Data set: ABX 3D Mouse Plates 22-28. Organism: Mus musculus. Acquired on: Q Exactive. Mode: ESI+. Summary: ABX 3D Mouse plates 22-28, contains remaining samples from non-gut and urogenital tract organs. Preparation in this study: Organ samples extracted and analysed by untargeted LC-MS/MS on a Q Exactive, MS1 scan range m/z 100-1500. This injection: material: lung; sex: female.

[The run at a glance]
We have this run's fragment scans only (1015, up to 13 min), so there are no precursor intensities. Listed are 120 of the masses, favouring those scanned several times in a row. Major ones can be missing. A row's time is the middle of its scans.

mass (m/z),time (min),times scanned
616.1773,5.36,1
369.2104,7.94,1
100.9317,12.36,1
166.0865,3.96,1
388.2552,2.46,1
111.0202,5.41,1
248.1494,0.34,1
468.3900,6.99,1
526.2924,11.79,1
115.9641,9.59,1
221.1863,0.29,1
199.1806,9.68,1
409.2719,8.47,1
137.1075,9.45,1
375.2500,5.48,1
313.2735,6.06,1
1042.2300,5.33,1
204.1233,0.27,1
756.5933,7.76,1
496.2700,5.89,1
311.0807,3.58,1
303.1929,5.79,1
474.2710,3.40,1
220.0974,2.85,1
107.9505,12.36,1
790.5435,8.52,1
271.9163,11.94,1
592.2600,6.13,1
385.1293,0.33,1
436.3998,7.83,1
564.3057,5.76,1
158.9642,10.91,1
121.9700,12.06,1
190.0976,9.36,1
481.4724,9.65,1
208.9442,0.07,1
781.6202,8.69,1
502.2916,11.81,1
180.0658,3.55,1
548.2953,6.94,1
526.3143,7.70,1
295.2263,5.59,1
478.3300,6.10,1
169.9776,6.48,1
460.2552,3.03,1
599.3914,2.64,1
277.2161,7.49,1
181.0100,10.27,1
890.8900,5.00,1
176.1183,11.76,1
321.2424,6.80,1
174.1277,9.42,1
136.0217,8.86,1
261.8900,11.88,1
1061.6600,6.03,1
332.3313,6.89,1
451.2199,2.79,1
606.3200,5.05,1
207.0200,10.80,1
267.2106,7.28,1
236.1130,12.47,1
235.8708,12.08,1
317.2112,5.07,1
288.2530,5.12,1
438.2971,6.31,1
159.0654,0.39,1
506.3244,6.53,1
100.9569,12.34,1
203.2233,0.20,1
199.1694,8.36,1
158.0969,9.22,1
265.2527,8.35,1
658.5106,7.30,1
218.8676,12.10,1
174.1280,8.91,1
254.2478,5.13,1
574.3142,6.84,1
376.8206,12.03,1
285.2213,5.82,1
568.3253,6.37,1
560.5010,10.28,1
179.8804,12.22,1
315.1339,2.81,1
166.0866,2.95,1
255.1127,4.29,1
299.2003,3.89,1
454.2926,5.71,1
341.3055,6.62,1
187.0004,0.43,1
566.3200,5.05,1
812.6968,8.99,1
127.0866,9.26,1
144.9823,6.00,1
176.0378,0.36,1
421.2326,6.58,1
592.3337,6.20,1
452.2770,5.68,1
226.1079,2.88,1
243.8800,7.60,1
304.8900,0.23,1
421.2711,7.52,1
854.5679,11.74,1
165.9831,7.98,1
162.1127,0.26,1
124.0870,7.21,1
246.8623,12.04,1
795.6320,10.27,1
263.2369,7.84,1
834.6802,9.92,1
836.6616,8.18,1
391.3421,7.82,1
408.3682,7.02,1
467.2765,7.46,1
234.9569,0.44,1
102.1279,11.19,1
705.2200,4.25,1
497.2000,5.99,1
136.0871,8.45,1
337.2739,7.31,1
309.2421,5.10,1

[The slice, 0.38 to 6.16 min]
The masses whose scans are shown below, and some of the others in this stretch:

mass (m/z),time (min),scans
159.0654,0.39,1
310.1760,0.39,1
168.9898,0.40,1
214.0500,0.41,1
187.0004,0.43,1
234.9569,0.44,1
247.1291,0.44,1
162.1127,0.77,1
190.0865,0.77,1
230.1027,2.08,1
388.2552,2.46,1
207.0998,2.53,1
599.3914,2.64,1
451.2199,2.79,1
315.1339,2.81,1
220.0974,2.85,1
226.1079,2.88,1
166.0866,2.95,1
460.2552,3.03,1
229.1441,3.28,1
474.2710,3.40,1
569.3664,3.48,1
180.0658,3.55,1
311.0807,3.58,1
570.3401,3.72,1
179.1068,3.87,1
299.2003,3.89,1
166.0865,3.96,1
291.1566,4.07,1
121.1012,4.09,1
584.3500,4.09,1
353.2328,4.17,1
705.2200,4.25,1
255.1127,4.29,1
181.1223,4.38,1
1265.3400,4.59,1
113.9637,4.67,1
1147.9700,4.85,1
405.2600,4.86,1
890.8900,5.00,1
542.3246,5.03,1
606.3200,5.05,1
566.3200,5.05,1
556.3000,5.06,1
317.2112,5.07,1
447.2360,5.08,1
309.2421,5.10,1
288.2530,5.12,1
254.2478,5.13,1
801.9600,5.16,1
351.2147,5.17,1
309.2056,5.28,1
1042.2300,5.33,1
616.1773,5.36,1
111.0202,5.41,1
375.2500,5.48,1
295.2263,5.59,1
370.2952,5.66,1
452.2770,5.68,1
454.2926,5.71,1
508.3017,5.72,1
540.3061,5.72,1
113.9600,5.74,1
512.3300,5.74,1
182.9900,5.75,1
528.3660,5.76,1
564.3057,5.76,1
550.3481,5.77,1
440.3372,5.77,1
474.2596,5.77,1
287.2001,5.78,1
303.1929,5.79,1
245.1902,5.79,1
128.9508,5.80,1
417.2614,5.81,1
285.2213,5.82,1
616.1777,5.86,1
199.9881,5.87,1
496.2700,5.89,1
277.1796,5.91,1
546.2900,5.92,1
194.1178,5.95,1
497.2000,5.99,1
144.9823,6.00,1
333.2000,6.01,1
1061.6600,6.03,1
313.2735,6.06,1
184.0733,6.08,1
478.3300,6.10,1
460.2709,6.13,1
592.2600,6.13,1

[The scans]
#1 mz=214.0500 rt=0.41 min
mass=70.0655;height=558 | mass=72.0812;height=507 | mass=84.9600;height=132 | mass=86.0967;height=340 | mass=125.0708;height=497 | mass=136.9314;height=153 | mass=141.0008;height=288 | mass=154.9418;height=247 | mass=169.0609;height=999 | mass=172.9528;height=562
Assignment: Low-mass fragments fit 72.0812 C4H10N+, 70.0655 C4H8N+.

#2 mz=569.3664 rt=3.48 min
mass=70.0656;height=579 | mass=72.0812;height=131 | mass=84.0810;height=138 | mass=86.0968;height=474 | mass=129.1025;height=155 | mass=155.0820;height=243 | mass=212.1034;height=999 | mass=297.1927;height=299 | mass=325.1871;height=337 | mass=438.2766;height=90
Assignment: Ion C27H49N6O7+, likely [M+H]+ of C27H48N6O7; structure open. Class: Polypeptides.
Peaks: 438.2766 C26H36N3O3+ | 325.1871 C15H25N4O4+ | 297.1927 C14H25N4O3+ | 212.1034 C9H14N3O3+ | 155.0820 C7H11N2O2+ | 129.1025 C6H13N2O+ | 86.0968 C5H12N+ | 84.0810 C5H10N+ | 72.0812 C4H10N+ | 70.0656 C4H8N+

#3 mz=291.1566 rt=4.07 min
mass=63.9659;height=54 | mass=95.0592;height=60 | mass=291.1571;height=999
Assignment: Ion formula C15H24NaO4+; adduct and structure open. This ion alone may not settle the call.

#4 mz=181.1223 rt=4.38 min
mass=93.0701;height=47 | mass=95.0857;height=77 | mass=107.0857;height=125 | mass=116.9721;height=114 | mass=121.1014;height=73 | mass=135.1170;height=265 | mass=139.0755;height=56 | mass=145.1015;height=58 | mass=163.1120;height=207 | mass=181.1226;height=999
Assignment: Ion formula C11H17O2+; adduct and structure open. Class: Benzofurans. May be an in-source fragment.
Peaks: 181.1226 precursor | 163.1120 C11H15O+ (H2O lost) | 145.1015 C11H13+ (2 H2O lost) | 139.0755 C8H11O2+ (C3H6 lost) | 135.1170 C10H15+ (CH2O2 lost) | 121.1014 C9H13+ (C2H4O2 lost) | 107.0857 C8H11+ (C3H6O2 lost) | 95.0857 C7H11+ (C4H6O2 lost) | 93.0701 C7H9+ (C4H8O2 lost)

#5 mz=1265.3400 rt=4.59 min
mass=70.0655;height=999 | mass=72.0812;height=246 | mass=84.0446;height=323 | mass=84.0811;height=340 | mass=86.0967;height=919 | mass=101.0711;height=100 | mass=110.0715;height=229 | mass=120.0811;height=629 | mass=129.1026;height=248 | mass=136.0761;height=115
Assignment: Low-mass fragments fit 136.0761 C8H10NO+, 129.1026 C6H13N2O+, 120.0811 C8H10N+, 110.0715 C5H8N3+, 101.0711 C4H9N2O+, 86.0967 C5H12N+, 84.0811 C5H10N+, 84.0446 C4H6NO+, 72.0812 C4H10N+, 70.0655 C4H8N+.

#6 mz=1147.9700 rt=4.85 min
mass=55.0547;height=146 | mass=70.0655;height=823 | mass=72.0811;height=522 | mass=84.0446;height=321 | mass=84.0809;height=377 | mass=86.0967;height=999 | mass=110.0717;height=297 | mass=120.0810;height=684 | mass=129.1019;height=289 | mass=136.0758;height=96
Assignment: Low-mass fragments fit 136.0758 C8H10NO+, 120.0810 C8H10N+, 110.0717 C5H8N3+, 86.0967 C5H12N+, 84.0809 C5H10N+, 84.0446 C4H6NO+, 72.0811 C4H10N+, 70.0655 C4H8N+, 55.0547 C4H7+.

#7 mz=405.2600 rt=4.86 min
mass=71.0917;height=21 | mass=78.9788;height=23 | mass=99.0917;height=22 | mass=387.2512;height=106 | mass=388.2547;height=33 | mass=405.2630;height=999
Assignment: Ion C22H38NaO5+, likely [M+Na]+ of C22H38O5; structure open. A better scan would help confirm this.
Peaks: 405.2630 precursor | 387.2512 C22H36NaO4+ (H2O lost) | 78.9788 C2NaO2+
Chance of each structure for C22H38O5 [M+Na]+: misoprostol, CCCCC(C)(O)CC=CC1C(O)CC(=O)C1CCCCCCC(=O)OC (0.29) | 15(R)-15-methyl Prostaglandin F2-alpha methyl ester, CCCCCC(C)(O)C=CC1C(O)CC(O)C1CC=CCCCC(=O)OC (0.08) | not listed (0.63)

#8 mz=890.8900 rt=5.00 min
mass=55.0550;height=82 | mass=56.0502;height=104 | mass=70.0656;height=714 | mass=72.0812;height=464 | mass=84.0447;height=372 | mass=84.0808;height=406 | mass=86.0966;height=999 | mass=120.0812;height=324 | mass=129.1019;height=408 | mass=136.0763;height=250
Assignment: Low-mass fragments fit 136.0763 C8H10NO+, 120.0812 C8H10N+, 86.0966 C5H12N+, 84.0808 C5H10N+, 84.0447 C4H6NO+, 72.0812 C4H10N+, 70.0656 C4H8N+, 56.0502 C3H6N+, 55.0550 C4H7+.

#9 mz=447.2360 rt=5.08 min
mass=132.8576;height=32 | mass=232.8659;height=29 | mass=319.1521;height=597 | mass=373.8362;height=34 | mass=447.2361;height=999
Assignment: Ion formula C23H36NaO7+; adduct and structure open. Class: Prenol lipids.
Peaks: 447.2361 precursor | 319.1521 C16H24NaO5+

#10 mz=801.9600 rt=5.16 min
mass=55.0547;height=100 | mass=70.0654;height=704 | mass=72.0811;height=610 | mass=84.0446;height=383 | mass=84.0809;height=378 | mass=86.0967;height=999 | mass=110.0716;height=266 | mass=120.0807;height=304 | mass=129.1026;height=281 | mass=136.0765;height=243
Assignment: Low-mass fragments fit 136.0765 C8H10NO+, 129.1026 C6H13N2O+, 120.0807 C8H10N+, 110.0716 C5H8N3+, 86.0967 C5H12N+, 84.0809 C5H10N+, 84.0446 C4H6NO+, 72.0811 C4H10N+, 70.0654 C4H8N+, 55.0547 C4H7+.

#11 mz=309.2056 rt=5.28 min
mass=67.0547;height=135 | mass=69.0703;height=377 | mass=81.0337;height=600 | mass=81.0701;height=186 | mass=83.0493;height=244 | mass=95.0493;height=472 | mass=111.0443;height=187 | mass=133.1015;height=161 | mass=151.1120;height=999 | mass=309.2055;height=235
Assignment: Best ion formula, uncertain: C18H29O4+.
Peaks: 309.2055 precursor | 151.1120 C10H15O+ | 133.1015 C10H13+ | 111.0443 C6H7O2+ | 95.0493 C6H7O+ | 83.0493 C5H7O+ | 81.0701 C6H9+ | 81.0337 C5H5O+ | 69.0703 C5H9+ | 67.0547 C5H7+

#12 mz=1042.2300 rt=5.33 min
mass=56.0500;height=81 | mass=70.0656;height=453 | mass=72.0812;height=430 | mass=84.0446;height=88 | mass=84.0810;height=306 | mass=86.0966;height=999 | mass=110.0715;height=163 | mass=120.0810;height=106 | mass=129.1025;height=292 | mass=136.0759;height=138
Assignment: Low-mass fragments fit 136.0759 C8H10NO+, 129.1025 C6H13N2O+, 120.0810 C8H10N+, 110.0715 C5H8N3+, 86.0966 C5H12N+, 84.0810 C5H10N+, 84.0446 C4H6NO+, 72.0812 C4H10N+, 70.0656 C4H8N+, 56.0500 C3H6N+.

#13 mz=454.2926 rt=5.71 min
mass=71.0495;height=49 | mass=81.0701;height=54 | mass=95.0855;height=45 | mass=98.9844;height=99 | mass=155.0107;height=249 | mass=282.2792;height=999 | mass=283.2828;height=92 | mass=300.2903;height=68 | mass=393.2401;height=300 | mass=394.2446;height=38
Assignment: Probably LPE 16:0, C21H44NO7P, as [M+H]+.
Peaks: 393.2401 C19H38O6P+ (C2H7NO lost) | 300.2903 C18H38NO2+ | 282.2792 C18H36NO+ | 155.0107 C3H8O5P+ | 98.9844 H4O4P+ | 95.0855 C7H11+ | 81.0701 C6H9+ | 71.0495 C4H7O+

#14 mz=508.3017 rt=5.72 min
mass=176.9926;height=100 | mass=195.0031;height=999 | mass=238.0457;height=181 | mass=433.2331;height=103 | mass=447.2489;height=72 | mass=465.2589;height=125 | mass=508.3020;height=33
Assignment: Ion C22H48NNaO8P+, likely [M+Na]+ of C22H48NO8P; structure open.
Peaks: 508.3020 precursor | 465.2589 C20H43NaO8P+ (C2H5N lost) | 447.2489 C20H41NaO7P+ (C2H7NO lost) | 433.2331 C19H39NaO7P+ (C3H9NO lost) | 238.0457 C5H14NNaO6P+ | 195.0031 C3H9NaO6P+ | 176.9926 C3H7NaO5P+

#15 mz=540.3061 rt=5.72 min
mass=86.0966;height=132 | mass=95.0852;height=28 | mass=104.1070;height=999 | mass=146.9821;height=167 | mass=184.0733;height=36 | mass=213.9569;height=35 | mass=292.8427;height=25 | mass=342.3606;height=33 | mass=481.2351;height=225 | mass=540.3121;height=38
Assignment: Ion C26H48NNaO7P+, likely [M+Na]+ of C26H48NO7P; structure open. Class: Glycerophospholipids.
Peaks: 540.3121 precursor | 481.2351 C23H39NaO7P+ (C3H9N lost) | 146.9821 C2H5NaO4P+ | 104.1070 C5H14NO+ | 86.0966 C5H12N+

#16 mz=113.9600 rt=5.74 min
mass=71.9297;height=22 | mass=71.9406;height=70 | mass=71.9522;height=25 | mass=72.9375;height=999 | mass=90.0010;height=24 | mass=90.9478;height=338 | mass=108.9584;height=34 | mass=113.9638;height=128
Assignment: Likely inorganic or metal-containing ion.

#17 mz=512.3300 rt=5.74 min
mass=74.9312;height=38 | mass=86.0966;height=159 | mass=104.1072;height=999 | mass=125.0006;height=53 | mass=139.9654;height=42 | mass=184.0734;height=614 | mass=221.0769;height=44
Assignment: Low-mass fragments fit 104.1072 C5H14NO+, 86.0966 C5H12N+.

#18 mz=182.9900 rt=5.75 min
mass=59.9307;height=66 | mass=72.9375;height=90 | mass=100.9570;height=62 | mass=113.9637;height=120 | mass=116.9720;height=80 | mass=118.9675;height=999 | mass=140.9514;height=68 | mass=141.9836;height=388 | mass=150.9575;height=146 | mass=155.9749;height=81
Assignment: Likely inorganic or metal-containing ion.

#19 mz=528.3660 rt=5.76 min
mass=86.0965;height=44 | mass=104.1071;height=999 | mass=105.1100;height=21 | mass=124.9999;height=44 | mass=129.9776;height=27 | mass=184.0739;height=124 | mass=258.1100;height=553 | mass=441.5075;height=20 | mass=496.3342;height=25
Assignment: Tentative formulas, best first: C25H55NO8P+ 0.81. Top candidate: [M+H]+ of C25H54NO8P. Under C25H55NO8P+: assigned ions: 258.1100 C8H21NO6P+, 184.0739 C5H15NO4P+, 124.9999 C2H6O4P+, 104.1071 C5H14NO+, 86.0965 C5H12N+.

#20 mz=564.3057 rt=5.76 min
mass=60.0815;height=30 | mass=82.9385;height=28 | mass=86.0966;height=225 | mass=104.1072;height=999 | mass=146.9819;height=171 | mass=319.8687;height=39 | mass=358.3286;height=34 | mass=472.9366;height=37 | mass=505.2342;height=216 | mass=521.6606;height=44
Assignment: Tentatively the lipid LPC 20:5 (C28H48NO7P, [M+Na]+).
Peaks: 505.2342 C25H39NaO7P+ (C3H9N lost) | 146.9819 C2H5NaO4P+ | 104.1072 C5H14NO+ | 86.0966 C5H12N+

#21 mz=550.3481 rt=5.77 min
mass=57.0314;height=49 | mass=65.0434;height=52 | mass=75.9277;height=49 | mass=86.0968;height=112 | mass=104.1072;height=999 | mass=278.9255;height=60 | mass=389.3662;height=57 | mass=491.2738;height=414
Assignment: Mass differences fit C3H9N to 491.2738. Low-mass fragments fit 104.1072 C5H14NO+, 86.0968 C5H12N+. Tentative formulas, best first: C29H48N3O7+ 0.13.

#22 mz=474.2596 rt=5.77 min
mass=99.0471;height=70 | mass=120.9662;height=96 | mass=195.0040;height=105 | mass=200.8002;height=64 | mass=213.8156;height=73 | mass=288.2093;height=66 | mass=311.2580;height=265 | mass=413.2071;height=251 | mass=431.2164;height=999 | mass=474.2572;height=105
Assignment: Tentatively the lipid LPE 16:1 (C21H42NO7P, [M+Na]+).
Peaks: 474.2572 precursor | 431.2164 C19H37NaO7P+ (C2H5N lost) | 413.2071 C19H35NaO6P+ (C2H7NO lost) | 311.2580 C19H35O3+ | 195.0040 C3H9NaO6P+

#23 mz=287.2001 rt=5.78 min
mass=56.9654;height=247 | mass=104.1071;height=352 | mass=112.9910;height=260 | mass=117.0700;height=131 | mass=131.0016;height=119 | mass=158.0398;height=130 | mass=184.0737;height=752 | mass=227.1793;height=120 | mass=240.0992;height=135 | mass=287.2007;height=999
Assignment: Mass differences fit C2H4O2 to 227.1793. Low-mass fragments fit 117.0700 C9H9+.

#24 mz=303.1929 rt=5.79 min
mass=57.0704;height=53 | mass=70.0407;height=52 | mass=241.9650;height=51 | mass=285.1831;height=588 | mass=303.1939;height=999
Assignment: Tentatively the lipid FA 17:3;O (C17H28O3, [M+Na]+). A better scan would help confirm this.
Peaks: 303.1939 precursor | 285.1831 C17H26NaO2+ (H2O lost) | 57.0704 C4H9+

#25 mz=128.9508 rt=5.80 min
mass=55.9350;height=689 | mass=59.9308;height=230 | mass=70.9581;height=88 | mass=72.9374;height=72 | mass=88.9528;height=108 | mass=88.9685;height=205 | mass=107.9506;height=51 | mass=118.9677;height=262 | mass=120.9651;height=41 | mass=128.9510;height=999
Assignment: Likely inorganic or metal-containing ion.

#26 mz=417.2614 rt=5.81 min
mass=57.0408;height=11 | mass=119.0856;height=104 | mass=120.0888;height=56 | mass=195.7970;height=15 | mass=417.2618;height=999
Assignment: Best ion formula, uncertain: C23H38NaO5+. A better scan would help confirm this.
Peaks: 417.2618 precursor | 119.0856 C9H11+

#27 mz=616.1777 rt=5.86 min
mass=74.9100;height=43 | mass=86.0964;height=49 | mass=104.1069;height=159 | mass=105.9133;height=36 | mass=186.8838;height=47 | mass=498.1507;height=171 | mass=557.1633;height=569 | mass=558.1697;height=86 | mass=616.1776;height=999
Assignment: Low-mass fragments fit 104.1069 C5H14NO+, 86.0964 C5H12N+.

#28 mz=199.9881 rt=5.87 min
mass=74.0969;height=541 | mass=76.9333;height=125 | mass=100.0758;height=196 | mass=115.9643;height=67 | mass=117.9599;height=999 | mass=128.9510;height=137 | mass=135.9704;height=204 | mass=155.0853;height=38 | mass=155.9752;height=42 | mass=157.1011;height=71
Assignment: Likely inorganic or metal-containing ion.

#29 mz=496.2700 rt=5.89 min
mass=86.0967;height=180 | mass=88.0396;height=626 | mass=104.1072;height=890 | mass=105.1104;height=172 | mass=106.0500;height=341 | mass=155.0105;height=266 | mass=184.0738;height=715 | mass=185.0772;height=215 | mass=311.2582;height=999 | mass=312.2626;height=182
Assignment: Tentatively the lipid LPS 16:1 (C22H42NO9P, [M+H]+).
Peaks: 311.2582 C19H35O3+ | 184.0738 C5H15NO4P+ | 155.0105 C3H8O5P+ | 106.0500 C3H8NO3+ | 104.1072 C5H14NO+ | 88.0396 C3H6NO2+ | 86.0967 C5H12N+

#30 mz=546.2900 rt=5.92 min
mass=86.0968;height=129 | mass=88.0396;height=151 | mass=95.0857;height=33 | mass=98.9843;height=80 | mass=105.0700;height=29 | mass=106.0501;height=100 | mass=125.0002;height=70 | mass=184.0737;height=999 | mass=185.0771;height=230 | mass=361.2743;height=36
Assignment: Low-mass fragments fit 106.0501 C3H8NO3+, 88.0396 C3H6NO2+, 86.0968 C5H12N+.

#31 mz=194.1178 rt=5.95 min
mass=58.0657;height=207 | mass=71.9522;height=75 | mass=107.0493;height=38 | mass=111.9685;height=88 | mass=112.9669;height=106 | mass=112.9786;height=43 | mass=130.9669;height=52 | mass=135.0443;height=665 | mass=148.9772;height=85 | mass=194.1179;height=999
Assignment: Tentatively (4-carboxyphenyl)methyl-trimethylazanium, C[N+](C)(C)Cc1ccc(C(=O)O)cc1 (C11H16NO2, [M]+).
Peaks: 194.1179 precursor | 135.0443 C8H7O2+ (C3H9N lost) | 107.0493 C7H7O+ (C4H9NO lost) | 58.0657 C3H8N+
Chance of each structure for C11H16NO2 [M]+: (4-carboxyphenyl)methyl-trimethylazanium, C[N+](C)(C)Cc1ccc(C(=O)O)cc1 (0.53) | not listed (0.47)

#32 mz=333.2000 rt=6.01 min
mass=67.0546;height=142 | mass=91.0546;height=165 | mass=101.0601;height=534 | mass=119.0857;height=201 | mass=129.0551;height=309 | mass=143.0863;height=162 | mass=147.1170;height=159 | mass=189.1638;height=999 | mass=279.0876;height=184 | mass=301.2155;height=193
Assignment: Low-mass fragments fit 147.1170 C11H15+, 143.0863 C11H11+, 129.0551 C6H9O3+, 119.0857 C9H11+, 101.0601 C5H9O2+, 91.0546 C7H7+, 67.0546 C5H7+.

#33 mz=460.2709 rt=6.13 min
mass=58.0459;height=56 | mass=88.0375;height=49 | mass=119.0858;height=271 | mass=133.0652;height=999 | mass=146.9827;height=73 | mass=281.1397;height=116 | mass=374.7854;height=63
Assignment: Best ion formula, uncertain: C26H38NO6+.
Peaks: 281.1397 C15H21O5+ | 133.0652 C9H9O+ | 119.0858 C9H11+

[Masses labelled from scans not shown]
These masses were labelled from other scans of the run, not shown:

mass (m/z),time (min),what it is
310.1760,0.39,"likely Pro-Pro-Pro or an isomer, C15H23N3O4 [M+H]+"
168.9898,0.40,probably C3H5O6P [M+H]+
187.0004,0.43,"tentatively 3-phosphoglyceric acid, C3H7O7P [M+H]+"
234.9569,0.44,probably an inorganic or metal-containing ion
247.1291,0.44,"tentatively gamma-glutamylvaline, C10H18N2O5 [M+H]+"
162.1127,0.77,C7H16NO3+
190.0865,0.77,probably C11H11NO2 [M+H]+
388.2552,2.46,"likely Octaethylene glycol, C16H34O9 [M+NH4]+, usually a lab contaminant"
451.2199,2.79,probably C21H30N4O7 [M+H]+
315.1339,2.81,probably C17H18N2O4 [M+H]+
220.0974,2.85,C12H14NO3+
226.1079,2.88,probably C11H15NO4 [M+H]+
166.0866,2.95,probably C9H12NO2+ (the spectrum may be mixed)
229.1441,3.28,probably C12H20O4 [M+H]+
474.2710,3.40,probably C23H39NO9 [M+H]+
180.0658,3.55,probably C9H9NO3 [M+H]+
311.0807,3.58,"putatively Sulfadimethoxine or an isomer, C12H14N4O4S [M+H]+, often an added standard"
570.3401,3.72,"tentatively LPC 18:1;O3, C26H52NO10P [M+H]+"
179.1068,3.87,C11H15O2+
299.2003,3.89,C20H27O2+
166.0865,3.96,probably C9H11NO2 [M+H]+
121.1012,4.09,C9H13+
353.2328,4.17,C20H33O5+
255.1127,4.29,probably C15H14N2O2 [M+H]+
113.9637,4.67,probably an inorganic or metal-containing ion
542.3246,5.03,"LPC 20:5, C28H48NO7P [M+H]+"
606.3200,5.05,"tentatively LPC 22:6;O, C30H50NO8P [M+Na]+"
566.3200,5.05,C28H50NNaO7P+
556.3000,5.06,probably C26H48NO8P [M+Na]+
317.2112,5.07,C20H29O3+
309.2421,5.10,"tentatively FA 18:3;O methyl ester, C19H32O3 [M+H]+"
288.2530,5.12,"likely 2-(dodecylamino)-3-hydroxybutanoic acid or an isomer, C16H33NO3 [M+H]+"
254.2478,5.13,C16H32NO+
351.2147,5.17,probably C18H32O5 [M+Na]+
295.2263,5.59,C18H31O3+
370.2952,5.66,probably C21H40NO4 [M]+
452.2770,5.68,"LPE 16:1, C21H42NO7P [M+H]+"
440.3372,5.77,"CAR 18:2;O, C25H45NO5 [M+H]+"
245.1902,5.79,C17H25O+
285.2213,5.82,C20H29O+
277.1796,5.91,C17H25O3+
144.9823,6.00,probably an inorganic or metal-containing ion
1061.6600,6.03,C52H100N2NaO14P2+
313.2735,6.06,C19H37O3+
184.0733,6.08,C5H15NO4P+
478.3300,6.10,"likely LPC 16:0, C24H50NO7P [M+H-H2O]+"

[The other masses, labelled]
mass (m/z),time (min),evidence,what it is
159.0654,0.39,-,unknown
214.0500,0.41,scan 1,unknown
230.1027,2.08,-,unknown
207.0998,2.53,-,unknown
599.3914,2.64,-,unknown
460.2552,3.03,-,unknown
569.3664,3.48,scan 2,probably C27H48N6O7 [M+H]+
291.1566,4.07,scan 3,probably C15H24NaO4+
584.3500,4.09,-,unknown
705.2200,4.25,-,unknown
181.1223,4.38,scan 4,C11H17O2+
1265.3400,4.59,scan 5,unknown
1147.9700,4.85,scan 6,unknown
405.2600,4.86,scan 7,probably C22H38O5 [M+Na]+
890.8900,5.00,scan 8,unknown
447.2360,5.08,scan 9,C23H36NaO7+
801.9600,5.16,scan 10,unknown
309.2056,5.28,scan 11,tentatively C18H29O4+
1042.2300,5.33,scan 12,unknown
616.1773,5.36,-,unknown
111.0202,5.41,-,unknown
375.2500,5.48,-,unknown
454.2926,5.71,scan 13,"likely LPE 16:0, C21H44NO7P [M+H]+"
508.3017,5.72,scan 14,probably C22H48NO8P [M+Na]+
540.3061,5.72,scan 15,probably C26H48NO7P [M+Na]+
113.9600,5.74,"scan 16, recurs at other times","probably an inorganic or metal-containing ion (perhaps background, or a peak's tail)"
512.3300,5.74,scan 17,unknown
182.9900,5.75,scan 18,probably an inorganic or metal-containing ion
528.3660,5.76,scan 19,unknown
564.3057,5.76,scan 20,"tentatively LPC 20:5, C28H48NO7P [M+Na]+"
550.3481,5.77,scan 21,unknown
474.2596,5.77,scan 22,"tentatively LPE 16:1, C21H42NO7P [M+Na]+"
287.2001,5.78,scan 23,unknown
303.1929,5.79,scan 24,"tentatively FA 17:3;O, C17H28O3 [M+Na]+"
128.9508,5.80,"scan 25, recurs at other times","probably an inorganic or metal-containing ion (perhaps background, or a peak's tail)"
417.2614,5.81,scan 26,tentatively C23H38NaO5+
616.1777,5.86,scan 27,unknown
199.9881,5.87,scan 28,probably an inorganic or metal-containing ion
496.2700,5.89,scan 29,"tentatively LPS 16:1, C22H42NO9P [M+H]+"
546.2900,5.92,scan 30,unknown
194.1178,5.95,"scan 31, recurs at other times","tentatively (4-carboxyphenyl)methyl-trimethylazanium, C11H16NO2 [M]+, usually a lab contaminant (perhaps background, or a peak's tail)"
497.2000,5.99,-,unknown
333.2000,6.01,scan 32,unknown
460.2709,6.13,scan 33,tentatively C26H38NO6+
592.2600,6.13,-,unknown